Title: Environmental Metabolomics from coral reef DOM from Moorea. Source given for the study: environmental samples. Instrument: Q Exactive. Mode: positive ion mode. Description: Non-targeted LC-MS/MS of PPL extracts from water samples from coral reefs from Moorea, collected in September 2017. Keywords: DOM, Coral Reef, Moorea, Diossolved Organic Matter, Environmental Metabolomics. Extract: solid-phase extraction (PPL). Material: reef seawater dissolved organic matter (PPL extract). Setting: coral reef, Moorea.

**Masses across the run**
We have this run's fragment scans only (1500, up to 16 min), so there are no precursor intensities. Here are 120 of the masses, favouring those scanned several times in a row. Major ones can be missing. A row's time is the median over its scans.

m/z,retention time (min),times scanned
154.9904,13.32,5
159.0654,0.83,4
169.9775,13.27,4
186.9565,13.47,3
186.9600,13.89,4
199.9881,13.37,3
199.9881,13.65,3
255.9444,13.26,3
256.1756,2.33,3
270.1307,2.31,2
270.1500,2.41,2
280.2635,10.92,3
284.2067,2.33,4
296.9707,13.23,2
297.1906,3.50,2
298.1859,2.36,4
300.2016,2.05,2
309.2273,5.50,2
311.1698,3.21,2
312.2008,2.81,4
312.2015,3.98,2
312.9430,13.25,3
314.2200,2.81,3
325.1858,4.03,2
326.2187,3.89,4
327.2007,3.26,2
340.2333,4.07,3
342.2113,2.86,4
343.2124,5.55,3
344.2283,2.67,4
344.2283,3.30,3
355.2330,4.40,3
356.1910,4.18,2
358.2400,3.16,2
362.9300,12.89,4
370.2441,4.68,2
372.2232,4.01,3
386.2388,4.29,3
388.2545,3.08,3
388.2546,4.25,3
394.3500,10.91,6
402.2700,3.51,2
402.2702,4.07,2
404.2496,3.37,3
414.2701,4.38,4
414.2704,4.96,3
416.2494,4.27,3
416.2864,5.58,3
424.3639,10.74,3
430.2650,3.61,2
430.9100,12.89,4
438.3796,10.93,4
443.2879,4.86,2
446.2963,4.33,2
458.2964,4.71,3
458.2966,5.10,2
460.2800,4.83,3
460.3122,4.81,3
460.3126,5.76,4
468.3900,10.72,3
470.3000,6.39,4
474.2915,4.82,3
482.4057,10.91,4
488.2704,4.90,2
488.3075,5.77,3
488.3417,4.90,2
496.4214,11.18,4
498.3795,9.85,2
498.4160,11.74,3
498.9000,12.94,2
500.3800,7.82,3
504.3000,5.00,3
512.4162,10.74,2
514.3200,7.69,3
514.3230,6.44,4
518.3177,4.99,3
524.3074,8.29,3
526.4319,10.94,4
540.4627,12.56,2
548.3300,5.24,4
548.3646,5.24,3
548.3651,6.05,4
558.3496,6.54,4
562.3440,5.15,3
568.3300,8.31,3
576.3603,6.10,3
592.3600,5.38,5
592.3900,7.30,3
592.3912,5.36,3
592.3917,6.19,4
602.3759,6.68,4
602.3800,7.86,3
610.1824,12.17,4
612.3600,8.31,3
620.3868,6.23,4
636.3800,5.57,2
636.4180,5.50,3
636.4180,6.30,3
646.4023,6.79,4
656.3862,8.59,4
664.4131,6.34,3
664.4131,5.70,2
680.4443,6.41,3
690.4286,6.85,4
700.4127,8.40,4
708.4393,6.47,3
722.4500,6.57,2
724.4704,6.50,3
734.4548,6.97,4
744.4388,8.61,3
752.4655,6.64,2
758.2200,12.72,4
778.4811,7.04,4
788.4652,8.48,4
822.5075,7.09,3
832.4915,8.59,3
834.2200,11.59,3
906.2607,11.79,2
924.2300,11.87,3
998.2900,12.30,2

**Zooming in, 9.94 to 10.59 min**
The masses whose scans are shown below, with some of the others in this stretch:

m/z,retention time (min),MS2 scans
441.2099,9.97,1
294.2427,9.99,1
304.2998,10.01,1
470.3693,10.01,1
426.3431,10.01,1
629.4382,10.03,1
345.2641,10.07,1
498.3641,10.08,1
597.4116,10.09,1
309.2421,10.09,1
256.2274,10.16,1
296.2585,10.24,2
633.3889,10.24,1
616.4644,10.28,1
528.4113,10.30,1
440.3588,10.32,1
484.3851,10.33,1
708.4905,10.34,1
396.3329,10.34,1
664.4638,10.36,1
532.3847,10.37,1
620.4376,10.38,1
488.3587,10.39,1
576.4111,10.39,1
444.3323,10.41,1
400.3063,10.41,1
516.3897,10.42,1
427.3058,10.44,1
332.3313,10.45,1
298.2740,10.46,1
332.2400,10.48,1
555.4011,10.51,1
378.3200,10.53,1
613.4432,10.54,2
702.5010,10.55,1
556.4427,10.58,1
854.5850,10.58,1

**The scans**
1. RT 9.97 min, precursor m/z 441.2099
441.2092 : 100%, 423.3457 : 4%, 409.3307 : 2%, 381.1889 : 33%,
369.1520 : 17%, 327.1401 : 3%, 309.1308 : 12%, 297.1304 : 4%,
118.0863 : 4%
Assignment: C20H34NaO9+; most likely C20H34O9 as [M+Na]+. No structure assigned. Likely class: Carboxylic acids and derivatives.
Annotated peaks: 297.1304 C13H22NaO6+ | 309.1308 C14H22NaO6+ | 369.1520 C16H26NaO8+ | 381.1889 C18H30NaO7+ | 441.2092 C20H34NaO9+ (precursor)

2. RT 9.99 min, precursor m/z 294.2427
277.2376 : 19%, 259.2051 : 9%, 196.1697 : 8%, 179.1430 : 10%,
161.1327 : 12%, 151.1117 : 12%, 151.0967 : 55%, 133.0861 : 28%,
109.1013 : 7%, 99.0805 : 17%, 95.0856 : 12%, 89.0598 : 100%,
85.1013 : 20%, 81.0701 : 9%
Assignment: The ion is C18H32NO2+.
Annotated peaks: 81.0701 C6H9+ | 85.1013 C6H13+ | 95.0856 C7H11+ | 99.0805 C6H11O+ | 109.1013 C8H13+ | 151.1117 C10H15O+ | 161.1327 C12H17+ | 179.1430 C12H19O+ | 196.1697 C12H22NO+ | 259.2051 C18H27O+

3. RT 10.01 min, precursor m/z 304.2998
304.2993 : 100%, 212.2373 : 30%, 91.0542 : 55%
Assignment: Benzododecinium, CCCCCCCCCCCC[N+](C)(C)Cc1ccccc1 or a close isomer (C21H38N, [M]+). Likely class: Benzene and substituted derivatives.
Annotated peaks: 91.0542 C7H7+ | 212.2373 C14H30N+ | 304.2993 C21H38N+ (precursor)

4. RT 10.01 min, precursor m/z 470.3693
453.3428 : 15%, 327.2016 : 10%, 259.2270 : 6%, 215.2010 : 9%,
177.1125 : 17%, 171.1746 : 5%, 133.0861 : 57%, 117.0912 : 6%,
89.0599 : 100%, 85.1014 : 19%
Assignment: Tentatively CCCCCCCCCOCCOCCOCCOCCOCCOCCOCCO (C23H48O8, [M+NH4]+). Likely class: Organooxygen compounds.
Annotated peaks: 85.1014 C6H13+ | 89.0599 C4H9O2+ | 117.0912 C6H13O2+ | 171.1746 C11H23O+ | 215.2010 C13H27O2+ | 327.2016 C14H31O8+ | 453.3428 C23H49O8+
Structure candidates for C23H48O8 [M+NH4]+, most likely first: CCCCCCCCCOCCOCCOCCOCCOCCOCCOCCO (62%) | none of these (38%)

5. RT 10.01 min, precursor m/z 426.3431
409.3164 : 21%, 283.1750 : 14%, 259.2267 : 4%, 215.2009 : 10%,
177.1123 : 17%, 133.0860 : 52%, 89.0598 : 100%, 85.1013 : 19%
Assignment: Tentatively CCCCCCCCCOCCOCCOCCOCCOCCOCCO (C21H44O7, [M+NH4]+). Likely class: Organooxygen compounds.
Annotated peaks: 85.1013 C6H13+ | 89.0598 C4H9O2+ | 215.2009 C13H27O2+ | 283.1750 C12H27O7+ | 409.3164 C21H45O7+
Structure candidates for C21H44O7 [M+NH4]+, most likely first: CCCCCCCCCOCCOCCOCCOCCOCCOCCO (66%) | none of these (34%)

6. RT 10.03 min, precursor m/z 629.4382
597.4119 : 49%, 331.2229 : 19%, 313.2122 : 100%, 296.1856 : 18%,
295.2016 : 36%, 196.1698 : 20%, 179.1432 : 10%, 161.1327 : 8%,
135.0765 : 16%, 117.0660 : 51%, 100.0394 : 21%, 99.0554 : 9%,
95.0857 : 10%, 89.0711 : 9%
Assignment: Ion formula probably C33H61N2O9+.
Annotated peaks: 89.0711 C3H9N2O+ | 95.0857 C7H11+ | 99.0554 C4H7N2O+ | 100.0394 C4H6NO2+ | 117.0660 C4H9N2O2+ | 135.0765 C4H11N2O3+ | 161.1327 C12H17+ | 179.1432 C12H19O+ | 196.1698 C12H22NO+ | 295.2016 C16H27N2O3+ | 296.1856 C16H26NO4+ | 313.2122 C16H29N2O4+ | 331.2229 C16H31N2O5+ | 597.4119 C32H57N2O8+
Structure candidates for C33H57NO9 [M+NH4]+, most likely first: C=CC=CC(C)C(OC(N)=O)C(C)C(O)C(C)CC(C)=CC(C)C(O)C(C)C=CC(O)CC(O)C(C)C(O)C(C)C(=O)O (20%) | none of these (80%)

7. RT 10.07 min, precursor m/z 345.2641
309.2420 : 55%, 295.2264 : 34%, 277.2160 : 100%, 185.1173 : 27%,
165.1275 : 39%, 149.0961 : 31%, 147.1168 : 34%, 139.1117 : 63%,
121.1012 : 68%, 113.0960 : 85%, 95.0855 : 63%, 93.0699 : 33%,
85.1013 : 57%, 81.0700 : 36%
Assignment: A weak lead: FA 18:1;O3 methyl ester, C19H36O5, [M+H]+.
Annotated peaks: 81.0700 C6H9+ | 85.1013 C6H13+ | 93.0699 C7H9+ | 95.0855 C7H11+ | 113.0960 C7H13O+ | 121.1012 C9H13+ | 139.1117 C9H15O+ | 147.1168 C11H15+ | 149.0961 C10H13O+ | 165.1275 C11H17O+ | 185.1173 C10H17O3+ | 277.2160 C18H29O2+ | 295.2264 C18H31O3+ | 309.2420 C19H33O3+

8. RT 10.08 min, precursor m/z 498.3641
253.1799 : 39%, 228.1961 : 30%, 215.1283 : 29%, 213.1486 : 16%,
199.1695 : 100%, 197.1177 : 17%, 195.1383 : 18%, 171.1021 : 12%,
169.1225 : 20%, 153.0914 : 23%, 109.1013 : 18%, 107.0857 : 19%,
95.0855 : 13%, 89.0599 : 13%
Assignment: Ion formula probably C24H52NO9+. This ion alone may not settle the call.
Annotated peaks: 89.0599 C4H9O2+ | 95.0855 C7H11+ | 107.0857 C8H11+ | 109.1013 C8H13+ | 153.0914 C9H13O2+ | 169.1225 C10H17O2+ | 171.1021 C9H15O3+ | 195.1383 C12H19O2+ | 197.1177 C11H17O3+ | 199.1695 C12H23O2+ | 213.1486 C12H21O3+ | 215.1283 C11H19O4+ | 228.1961 C13H26NO2+ | 253.1799 C15H25O3+

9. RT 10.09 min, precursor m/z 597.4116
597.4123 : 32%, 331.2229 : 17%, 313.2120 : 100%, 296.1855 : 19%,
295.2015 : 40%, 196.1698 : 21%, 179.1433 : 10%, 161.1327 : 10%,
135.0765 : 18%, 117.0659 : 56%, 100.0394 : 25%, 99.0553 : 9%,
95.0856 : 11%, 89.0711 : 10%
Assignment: C32H57N2O8+; most likely C32H56N2O8 as [M+H]+. No structure assigned.
Annotated peaks: 89.0711 C3H9N2O+ | 95.0856 C7H11+ | 99.0553 C4H7N2O+ | 100.0394 C4H6NO2+ | 117.0659 C4H9N2O2+ | 135.0765 C4H11N2O3+ | 161.1327 C12H17+ | 179.1433 C12H19O+ | 196.1698 C12H22NO+ | 295.2015 C16H27N2O3+ | 296.1855 C16H26NO4+ | 313.2120 C16H29N2O4+ | 331.2229 C16H31N2O5+ | 597.4123 C32H57N2O8+ (precursor)

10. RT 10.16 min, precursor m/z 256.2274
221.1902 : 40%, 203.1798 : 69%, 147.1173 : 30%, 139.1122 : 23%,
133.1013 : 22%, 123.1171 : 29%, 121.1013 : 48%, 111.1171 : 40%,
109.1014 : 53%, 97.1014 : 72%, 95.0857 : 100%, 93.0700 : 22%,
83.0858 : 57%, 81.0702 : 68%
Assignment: The ion is C15H30NO2+.
Annotated peaks: 81.0702 C6H9+ | 83.0858 C6H11+ | 93.0700 C7H9+ | 95.0857 C7H11+ | 97.1014 C7H13+ | 109.1014 C8H13+ | 111.1171 C8H15+ | 121.1013 C9H13+ | 123.1171 C9H15+ | 139.1122 C9H15O+ | 203.1798 C15H23+ | 221.1902 C15H25O+

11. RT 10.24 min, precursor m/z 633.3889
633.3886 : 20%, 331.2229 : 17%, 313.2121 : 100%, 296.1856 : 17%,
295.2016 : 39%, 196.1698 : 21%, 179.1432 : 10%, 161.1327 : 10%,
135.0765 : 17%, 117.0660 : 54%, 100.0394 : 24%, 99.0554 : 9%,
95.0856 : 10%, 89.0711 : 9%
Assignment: Low-mass fragments fit 161.1327 C12H17+, 117.0660 C4H9N2O2+, 100.0394 C4H6NO2+, 99.0554 C4H7N2O+, 95.0856 C7H11+, 89.0711 C3H9N2O+. Candidate ion formulas, none certain: C32H58ClN2O8+ 0.10.

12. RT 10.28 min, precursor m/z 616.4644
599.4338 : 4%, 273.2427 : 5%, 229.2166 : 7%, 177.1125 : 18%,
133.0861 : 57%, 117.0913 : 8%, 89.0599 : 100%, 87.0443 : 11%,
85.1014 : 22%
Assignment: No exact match. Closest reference: Polidocanol, CCCCCCCCCCCCOCCOCCOCCOCCOCCOCCOCCOCCOCCO ([M+NH4]+ 600.4681), shifted by +15.9949 (+O). So [M+NH4]+ of C30H62O11. Most simply an extra oxygen (hydroxylated or oxidized form), position undetermined. The formula is firmer than the structure.
Annotated peaks: 85.1014 C6H13+ | 87.0443 C4H7O2+ | 89.0599 C4H9O2+ | 117.0913 C6H13O2+ | 229.2166 C14H29O2+ | 273.2427 C16H33O3+

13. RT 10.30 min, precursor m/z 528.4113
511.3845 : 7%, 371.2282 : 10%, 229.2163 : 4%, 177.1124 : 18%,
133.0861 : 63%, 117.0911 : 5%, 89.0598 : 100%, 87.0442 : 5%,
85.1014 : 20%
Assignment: [M+NH4]+ of C26H54O9; a weak lead is CCCCCCCCCCOCCOCCOCCOCCOCCOCCOCCOCCO or something close to it. Likely class: Organooxygen compounds.
Annotated peaks: 85.1014 C6H13+ | 87.0442 C4H7O2+ | 89.0598 C4H9O2+ | 117.0911 C6H13O2+ | 229.2163 C14H29O2+ | 371.2282 C16H35O9+ | 511.3845 C26H55O9+

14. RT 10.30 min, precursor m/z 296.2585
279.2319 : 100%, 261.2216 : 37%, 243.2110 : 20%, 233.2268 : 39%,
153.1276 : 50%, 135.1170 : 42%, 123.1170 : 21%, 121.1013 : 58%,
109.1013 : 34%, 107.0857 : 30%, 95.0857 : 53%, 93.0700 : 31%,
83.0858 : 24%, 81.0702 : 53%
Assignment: The ion is C18H34NO2+.
Annotated peaks: 81.0702 C6H9+ | 83.0858 C6H11+ | 93.0700 C7H9+ | 95.0857 C7H11+ | 107.0857 C8H11+ | 109.1013 C8H13+ | 121.1013 C9H13+ | 123.1170 C9H15+ | 135.1170 C10H15+ | 153.1276 C10H17O+ | 233.2268 C17H29+ | 243.2110 C18H27+ | 261.2216 C18H29O+ | 279.2319 C18H31O2+

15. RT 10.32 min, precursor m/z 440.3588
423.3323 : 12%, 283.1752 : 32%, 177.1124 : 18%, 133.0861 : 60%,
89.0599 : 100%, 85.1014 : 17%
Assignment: C22H50NO7+; most likely C22H46O7 as [M+NH4]+. No structure assigned. Likely class: Organooxygen compounds.
Annotated peaks: 85.1014 C6H13+ | 89.0599 C4H9O2+ | 283.1752 C12H27O7+ | 423.3323 C22H47O7+
Structure candidates for C22H46O7 [M+NH4]+, most likely first: CCCCCCCCCCOCCOCCOCCOCCOCCOCCO (45%) | CC(C)CCCCCCCOCCOCCOCCOCCOCCOCCO (6%) | none of these (49%)

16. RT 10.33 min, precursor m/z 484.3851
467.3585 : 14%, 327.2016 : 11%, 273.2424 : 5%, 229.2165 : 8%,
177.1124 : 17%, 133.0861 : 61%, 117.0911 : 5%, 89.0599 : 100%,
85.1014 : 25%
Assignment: [M+NH4]+ of C24H50O8; a weak lead is CCCCCCCCCCOCCOCCOCCOCCOCCOCCOCCO or something close to it. Likely class: Organooxygen compounds.
Annotated peaks: 85.1014 C6H13+ | 89.0599 C4H9O2+ | 117.0911 C6H13O2+ | 229.2165 C14H29O2+ | 327.2016 C14H31O8+ | 467.3585 C24H51O8+

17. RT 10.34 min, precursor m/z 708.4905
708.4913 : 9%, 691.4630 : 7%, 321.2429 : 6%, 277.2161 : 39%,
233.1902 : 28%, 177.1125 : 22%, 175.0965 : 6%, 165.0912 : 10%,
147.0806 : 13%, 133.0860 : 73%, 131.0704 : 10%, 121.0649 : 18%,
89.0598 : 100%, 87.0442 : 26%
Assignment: Tentatively Octoxynol-11, CC(C)(C)CC(C)(C)c1ccc(OCCOCCOCCOCCOCCOCCOCCOCCOCCOCCOCCO)cc1 (C36H66O12, [M+NH4]+).
Annotated peaks: 87.0442 C4H7O2+ | 89.0598 C4H9O2+ | 121.0649 C8H9O+ | 131.0704 C6H11O3+ | 147.0806 C10H11O+ | 165.0912 C10H13O2+ | 175.0965 C8H15O4+ | 233.1902 C16H25O+ | 277.2161 C18H29O2+ | 321.2429 C20H33O3+ | 691.4630 C36H67O12+ | 708.4913 C36H70NO12+ (precursor)
Structure candidates for C36H66O12 [M+NH4]+, most likely first: Octoxynol-11, CC(C)(C)CC(C)(C)c1ccc(OCCOCCOCCOCCOCCOCCOCCOCCOCCOCCOCCO)cc1 (58%) | CCCCCCCCc1ccc(OCCOCCOCCOCCOCCOCCOCCOCCOCCOCCOCCO)cc1 (8%) | none of these (34%)

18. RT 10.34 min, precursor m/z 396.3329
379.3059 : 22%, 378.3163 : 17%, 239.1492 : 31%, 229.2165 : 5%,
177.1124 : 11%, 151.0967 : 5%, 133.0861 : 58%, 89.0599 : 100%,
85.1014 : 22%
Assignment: [M+NH4]+ of C20H42O6; a weak lead is 2-[2-[2-[2-(2-decoxyethoxy)ethoxy]ethoxy]ethoxy]ethanol, CCCCCCCCCCOCCOCCOCCOCCOCCO or something close to it. Likely class: Organooxygen compounds.
Annotated peaks: 85.1014 C6H13+ | 89.0599 C4H9O2+ | 151.0967 C6H15O4+ | 239.1492 C10H23O6+ | 379.3059 C20H43O6+

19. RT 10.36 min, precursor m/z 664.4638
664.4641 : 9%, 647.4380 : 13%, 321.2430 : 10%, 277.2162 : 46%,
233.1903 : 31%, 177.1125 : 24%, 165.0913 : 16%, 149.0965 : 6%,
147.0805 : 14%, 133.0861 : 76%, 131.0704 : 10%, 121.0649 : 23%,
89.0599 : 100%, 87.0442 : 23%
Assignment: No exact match. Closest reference: Nonoxynol-9, CCCCCCCCCc1ccc(OCCOCCOCCOCCOCCOCCOCCOCCOCCO)cc1 ([M+NH4]+ 634.4525), shifted by +30.0106 (+CH2O). So [M+NH4]+ of C34H62O11. The formula is firmer than the structure.
Annotated peaks: 87.0442 C4H7O2+ | 89.0599 C4H9O2+ | 121.0649 C8H9O+ | 131.0704 C6H11O3+ | 147.0805 C10H11O+ | 149.0965 C10H13O+ | 165.0913 C10H13O2+ | 277.2162 C18H29O2+ | 321.2430 C20H33O3+ | 647.4380 C34H63O11+ | 664.4641 C34H66NO11+ (precursor)

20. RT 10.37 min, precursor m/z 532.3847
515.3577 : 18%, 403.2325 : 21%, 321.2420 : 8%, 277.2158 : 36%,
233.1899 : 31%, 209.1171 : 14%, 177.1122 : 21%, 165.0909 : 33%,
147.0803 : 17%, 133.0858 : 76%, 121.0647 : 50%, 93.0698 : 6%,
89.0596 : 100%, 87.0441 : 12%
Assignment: [M+NH4]+ of C28H50O8, probably CC(C)(C)CC(C)(C)c1ccc(OCCOCCOCCOCCOCCOCCOCCO)cc1. Likely class: Benzene and substituted derivatives.
Annotated peaks: 87.0441 C4H7O2+ | 93.0698 C7H9+ | 121.0647 C8H9O+ | 147.0803 C10H11O+ | 165.0909 C10H13O2+ | 209.1171 C12H17O3+ | 233.1899 C16H25O+ from *CCOc1ccc(C(C)(C)CC(C)(C)C)cc1 | 277.2158 C18H29O2+ from *CCOCCOc1ccc(C(C)(C)CC(C)(C)C)cc1 | 403.2325 C20H35O8+ from *c1ccc(OCCOCCOCCOCCOCCOCCOCCO)cc1 | 515.3577 C28H51O8+
Structure candidates for C28H50O8 [M+NH4]+, most likely first: CC(C)(C)CC(C)(C)c1ccc(OCCOCCOCCOCCOCCOCCOCCO)cc1 (78%) | none of these (22%)

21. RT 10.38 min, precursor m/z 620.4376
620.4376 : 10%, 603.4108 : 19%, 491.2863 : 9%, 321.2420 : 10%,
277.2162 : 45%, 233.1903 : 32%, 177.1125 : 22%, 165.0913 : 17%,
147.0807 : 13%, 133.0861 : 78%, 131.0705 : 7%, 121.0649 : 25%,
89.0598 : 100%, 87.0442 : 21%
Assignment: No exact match. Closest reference: Nonoxynol-9, CCCCCCCCCc1ccc(OCCOCCOCCOCCOCCOCCOCCOCCOCCO)cc1 ([M+NH4]+ 634.4525), shifted by -14.0157 (-CH2). Likely C32H58O10, observed as [M+NH4]+. Most simply one CH2 fewer (demethylated form or lower homolog), position undetermined. The scaffold is a hypothesis.
Annotated peaks: 87.0442 C4H7O2+ | 89.0598 C4H9O2+ | 121.0649 C8H9O+ | 131.0705 C6H11O3+ | 147.0807 C10H11O+ | 165.0913 C10H13O2+ | 233.1903 C16H25O+ | 277.2162 C18H29O2+ | 321.2420 C20H33O3+ | 491.2863 C24H43O10+ | 603.4108 C32H59O10+ | 620.4376 C32H62NO10+ (precursor)

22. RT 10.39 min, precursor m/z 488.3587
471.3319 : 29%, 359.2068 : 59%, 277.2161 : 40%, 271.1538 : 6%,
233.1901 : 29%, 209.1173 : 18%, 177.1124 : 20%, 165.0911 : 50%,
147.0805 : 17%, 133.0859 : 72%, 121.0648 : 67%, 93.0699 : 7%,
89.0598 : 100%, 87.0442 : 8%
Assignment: [M+NH4]+ of C26H46O7, probably CC(C)(C)CC(C)(C)c1ccc(OCCOCCOCCOCCOCCOCCO)cc1. Likely class: Benzene and substituted derivatives.
Annotated peaks: 87.0442 C4H7O2+ | 93.0699 C7H9+ | 121.0648 C8H9O+ | 147.0805 C10H11O+ | 165.0911 C10H13O2+ | 209.1173 C12H17O3+ | 233.1901 C16H25O+ from *CCOc1ccc(C(C)(C)CC(C)(C)C)cc1 | 271.1538 C14H23O5+ | 359.2068 C18H31O7+ from *c1ccc(OCCOCCOCCOCCOCCOCCO)cc1 | 471.3319 C26H47O7+
Structure candidates for C26H46O7 [M+NH4]+, most likely first: CC(C)(C)CC(C)(C)c1ccc(OCCOCCOCCOCCOCCOCCO)cc1 (78%) | none of these (22%)

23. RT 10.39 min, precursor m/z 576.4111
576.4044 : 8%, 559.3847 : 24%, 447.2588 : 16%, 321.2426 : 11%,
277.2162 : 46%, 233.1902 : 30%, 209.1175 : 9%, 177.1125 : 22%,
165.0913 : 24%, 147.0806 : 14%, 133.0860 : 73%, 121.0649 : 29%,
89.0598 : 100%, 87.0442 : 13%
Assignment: Tentatively Anapoe-X-114, CC(C)(C)CC(C)(C)c1ccc(OCCOCCOCCOCCOCCOCCOCCOCCO)cc1 (C30H54O9, [M+NH4]+).
Annotated peaks: 87.0442 C4H7O2+ | 89.0598 C4H9O2+ | 121.0649 C8H9O+ | 147.0806 C10H11O+ | 165.0913 C10H13O2+ | 209.1175 C12H17O3+ | 233.1902 C16H25O+ | 277.2162 C18H29O2+ | 447.2588 C22H39O9+ | 559.3847 C30H55O9+ | 576.4044 C30H58NO9+ (precursor)
Structure candidates for C30H54O9 [M+NH4]+, most likely first: Anapoe-X-114, CC(C)(C)CC(C)(C)c1ccc(OCCOCCOCCOCCOCCOCCOCCOCCO)cc1 (53%) | CCCCCCCCc1ccc(OCCOCCOCCOCCOCCOCCOCCOCCO)cc1 (11%) | none of these (36%)

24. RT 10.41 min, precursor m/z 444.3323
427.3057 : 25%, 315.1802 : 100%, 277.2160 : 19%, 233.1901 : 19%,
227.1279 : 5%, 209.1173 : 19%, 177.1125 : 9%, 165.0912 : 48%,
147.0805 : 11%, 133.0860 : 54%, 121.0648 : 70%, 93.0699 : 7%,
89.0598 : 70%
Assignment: [M+NH4]+ of C24H42O6, probably CC(C)(C)CC(C)(C)c1ccc(OCCOCCOCCOCCOCCO)cc1. Likely class: Benzene and substituted derivatives.
Annotated peaks: 93.0699 C7H9+ | 121.0648 C8H9O+ | 147.0805 C10H11O+ | 165.0912 C10H13O2+ | 209.1173 C12H17O3+ | 227.1279 C12H19O4+ | 233.1901 C16H25O+ from *CCOc1ccc(C(C)(C)CC(C)(C)C)cc1 | 315.1802 C16H27O6+ from *c1ccc(OCCOCCOCCOCCOCCO)cc1 | 427.3057 C24H43O6+
Structure candidates for C24H42O6 [M+NH4]+, most likely first: CC(C)(C)CC(C)(C)c1ccc(OCCOCCOCCOCCOCCO)cc1 (77%) | none of these (23%)

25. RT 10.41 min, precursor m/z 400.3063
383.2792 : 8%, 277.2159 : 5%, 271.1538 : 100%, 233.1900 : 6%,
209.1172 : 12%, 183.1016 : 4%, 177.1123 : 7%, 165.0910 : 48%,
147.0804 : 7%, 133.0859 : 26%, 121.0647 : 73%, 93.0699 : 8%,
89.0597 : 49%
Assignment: [M+NH4]+ of C22H38O5, probably Triton X-45(n=4), CC(C)(C)CC(C)(C)c1ccc(OCCOCCOCCOCCO)cc1. Likely class: Benzene and substituted derivatives.
Annotated peaks: 93.0699 C7H9+ | 121.0647 C8H9O+ | 147.0804 C10H11O+ | 165.0910 C10H13O2+ | 183.1016 C10H15O3+ | 209.1172 C12H17O3+ | 271.1538 C14H23O5+ from *c1ccc(OCCOCCOCCOCCO)cc1 | 383.2792 C22H39O5+
Structure candidates for C22H38O5 [M+NH4]+, most likely first: Triton X-45(n=4), CC(C)(C)CC(C)(C)c1ccc(OCCOCCOCCOCCO)cc1 (79%) | none of these (21%)

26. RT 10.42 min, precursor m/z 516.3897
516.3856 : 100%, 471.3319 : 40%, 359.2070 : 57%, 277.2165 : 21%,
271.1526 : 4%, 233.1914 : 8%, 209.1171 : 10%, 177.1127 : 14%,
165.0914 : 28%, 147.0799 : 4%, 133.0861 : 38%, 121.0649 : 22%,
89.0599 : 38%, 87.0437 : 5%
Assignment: Mass differences fit C2H7N to 471.3319. Candidate ion formulas, none certain: C28H54NO7+ 0.76. If C28H54NO7+: fragments: 471.3319 C26H47O7+, 359.2070 C18H31O7+, 277.2165 C18H29O2+, 209.1171 C12H17O3+, 165.0914 C10H13O2+, 147.0799 C10H11O+, 121.0649 C8H9O+, 87.0437 C4H7O2+.

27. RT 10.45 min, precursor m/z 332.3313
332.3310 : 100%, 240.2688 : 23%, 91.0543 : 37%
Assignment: Benzyl-dimethyl-tetradecylammonium, CCCCCCCCCCCCCC[N+](C)(C)Cc1ccccc1 or a close isomer (C23H42N, [M]+). Likely class: Benzene and substituted derivatives.
Annotated peaks: 91.0543 C7H7+ | 240.2688 C16H34N+ | 332.3310 C23H42N+ (precursor)

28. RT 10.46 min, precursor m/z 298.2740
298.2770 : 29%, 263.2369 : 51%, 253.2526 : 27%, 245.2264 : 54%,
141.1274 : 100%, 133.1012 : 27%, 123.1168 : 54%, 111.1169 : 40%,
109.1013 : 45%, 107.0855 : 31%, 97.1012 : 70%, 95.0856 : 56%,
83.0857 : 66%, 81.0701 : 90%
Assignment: The ion is C18H36NO2+. Likely class: Fatty Acyls.
Annotated peaks: 81.0701 C6H9+ | 83.0857 C6H11+ | 95.0856 C7H11+ | 97.1012 C7H13+ | 107.0855 C8H11+ | 109.1013 C8H13+ | 111.1169 C8H15+ | 123.1168 C9H15+ | 141.1274 C9H17O+ | 245.2264 C18H29+ | 253.2526 C17H33O+ | 263.2369 C18H31O+ | 298.2770 C18H36NO2+ (precursor)

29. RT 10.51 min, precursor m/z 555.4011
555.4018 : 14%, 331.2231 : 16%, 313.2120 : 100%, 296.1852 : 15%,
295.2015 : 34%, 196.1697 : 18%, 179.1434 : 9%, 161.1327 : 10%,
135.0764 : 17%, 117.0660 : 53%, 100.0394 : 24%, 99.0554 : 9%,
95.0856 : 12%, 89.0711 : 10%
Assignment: Ion formula probably C30H55N2O7+.
Annotated peaks: 89.0711 C3H9N2O+ | 95.0856 C7H11+ | 99.0554 C4H7N2O+ | 100.0394 C4H6NO2+ | 117.0660 C4H9N2O2+ | 135.0764 C4H11N2O3+ | 161.1327 C12H17+ | 179.1434 C12H19O+ | 196.1697 C12H22NO+ | 295.2015 C16H27N2O3+ | 296.1852 C16H26NO4+ | 313.2120 C16H29N2O4+ | 331.2231 C16H31N2O5+ | 555.4018 C30H55N2O7+ (precursor)

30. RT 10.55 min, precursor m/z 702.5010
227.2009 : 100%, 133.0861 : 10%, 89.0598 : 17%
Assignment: Likely CCCCCCCCCCCC(=O)OCCOCCOCCOCCOCCOCCOCCOCCOCCOCCOCCO or a close isomer (C34H68O13, [M+NH4]+). Likely class: Fatty Acyls.
Annotated peaks: 89.0598 C4H9O2+ | 227.2009 C14H27O2+

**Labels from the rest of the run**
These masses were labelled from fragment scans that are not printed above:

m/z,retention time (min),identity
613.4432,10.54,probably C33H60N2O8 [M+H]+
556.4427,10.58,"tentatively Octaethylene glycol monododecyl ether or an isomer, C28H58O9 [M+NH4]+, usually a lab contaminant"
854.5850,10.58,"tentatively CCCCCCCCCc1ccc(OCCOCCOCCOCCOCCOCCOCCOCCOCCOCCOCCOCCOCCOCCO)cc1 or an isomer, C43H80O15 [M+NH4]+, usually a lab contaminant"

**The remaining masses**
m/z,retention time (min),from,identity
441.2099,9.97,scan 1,probably C20H34O9 [M+Na]+
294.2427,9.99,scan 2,C18H32NO2+
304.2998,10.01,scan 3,"Benzododecinium or an isomer, C21H38N [M]+, usually a lab contaminant"
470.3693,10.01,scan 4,"tentatively CCCCCCCCCOCCOCCOCCOCCOCCOCCOCCO, C23H48O8 [M+NH4]+, usually a lab contaminant"
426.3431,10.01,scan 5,"tentatively CCCCCCCCCOCCOCCOCCOCCOCCOCCO, C21H44O7 [M+NH4]+, usually a lab contaminant"
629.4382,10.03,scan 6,tentatively C33H61N2O9+
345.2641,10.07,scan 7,"tentatively FA 18:1;O3 methyl ester, C19H36O5 [M+H]+"
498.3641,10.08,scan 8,tentatively C24H52NO9+
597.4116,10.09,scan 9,probably C32H56N2O8 [M+H]+
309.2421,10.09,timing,probably [M+H-2H2O]+ of the molecule that gives 345.2641 (tentatively FA 18:1;O3 methyl ester)
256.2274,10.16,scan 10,C15H30NO2+
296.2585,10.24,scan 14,C18H34NO2+
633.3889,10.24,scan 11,unlabelled
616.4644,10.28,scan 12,probably C30H62O11 [M+NH4]+
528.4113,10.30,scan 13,"tentatively CCCCCCCCCCOCCOCCOCCOCCOCCOCCOCCOCCO or an isomer, C26H54O9 [M+NH4]+, usually a lab contaminant"
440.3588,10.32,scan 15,probably C22H46O7 [M+NH4]+
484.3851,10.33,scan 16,"tentatively CCCCCCCCCCOCCOCCOCCOCCOCCOCCOCCO or an isomer, C24H50O8 [M+NH4]+, usually a lab contaminant"
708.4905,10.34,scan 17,"tentatively Octoxynol-11, C36H66O12 [M+NH4]+, usually a lab contaminant"
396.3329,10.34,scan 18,"tentatively 2-[2-[2-[2-(2-decoxyethoxy)ethoxy]ethoxy]ethoxy]ethanol or an isomer, C20H42O6 [M+NH4]+, usually a lab contaminant"
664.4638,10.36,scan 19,"probably C34H62O11 [M+NH4]+, in a PEG-type series, so probably a contaminant"
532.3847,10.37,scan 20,"likely CC(C)(C)CC(C)(C)c1ccc(OCCOCCOCCOCCOCCOCCOCCO)cc1, C28H50O8 [M+NH4]+, usually a lab contaminant"
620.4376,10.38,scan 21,"probably C32H58O10 [M+NH4]+, in a PEG-type series, so probably a contaminant"
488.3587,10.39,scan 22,"likely CC(C)(C)CC(C)(C)c1ccc(OCCOCCOCCOCCOCCOCCO)cc1, C26H46O7 [M+NH4]+, usually a lab contaminant"
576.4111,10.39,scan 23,"tentatively Anapoe-X-114, C30H54O9 [M+NH4]+, usually a lab contaminant"
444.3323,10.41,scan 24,"likely CC(C)(C)CC(C)(C)c1ccc(OCCOCCOCCOCCOCCO)cc1, C24H42O6 [M+NH4]+, usually a lab contaminant"
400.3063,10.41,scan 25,"likely Triton X-45(n=4), C22H38O5 [M+NH4]+, usually a lab contaminant"
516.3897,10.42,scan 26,unlabelled
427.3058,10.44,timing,"probably [M+H]+ of the molecule that gives 444.3323 (likely CC(C)(C)CC(C)(C)c1ccc(OCCOCCOCCOCCOCCO)cc1), usually a lab contaminant"
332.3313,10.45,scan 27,"Benzyl-dimethyl-tetradecylammonium or an isomer, C23H42N [M]+, usually a lab contaminant"
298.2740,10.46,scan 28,C18H36NO2+
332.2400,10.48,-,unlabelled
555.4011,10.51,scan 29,tentatively C30H55N2O7+
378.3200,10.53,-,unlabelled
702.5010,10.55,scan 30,"likely CCCCCCCCCCCC(=O)OCCOCCOCCOCCOCCOCCOCCOCCOCCOCCOCCO or an isomer, C34H68O13 [M+NH4]+, usually a lab contaminant"

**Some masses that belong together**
- At 10.07 min, 2 masses probably come from one molecule, tentatively FA 18:1;O3 methyl ester (C19H36O5): 345.2641 [M+H]+ and 309.2421 [M+H-2H2O]+.
- At 10.41 min, 2 masses probably come from one molecule, likely CC(C)(C)CC(C)(C)c1ccc(OCCOCCOCCOCCOCCO)cc1 (C24H42O6), usually a lab contaminant: 444.3323 [M+NH4]+ and 427.3058 [M+H]+.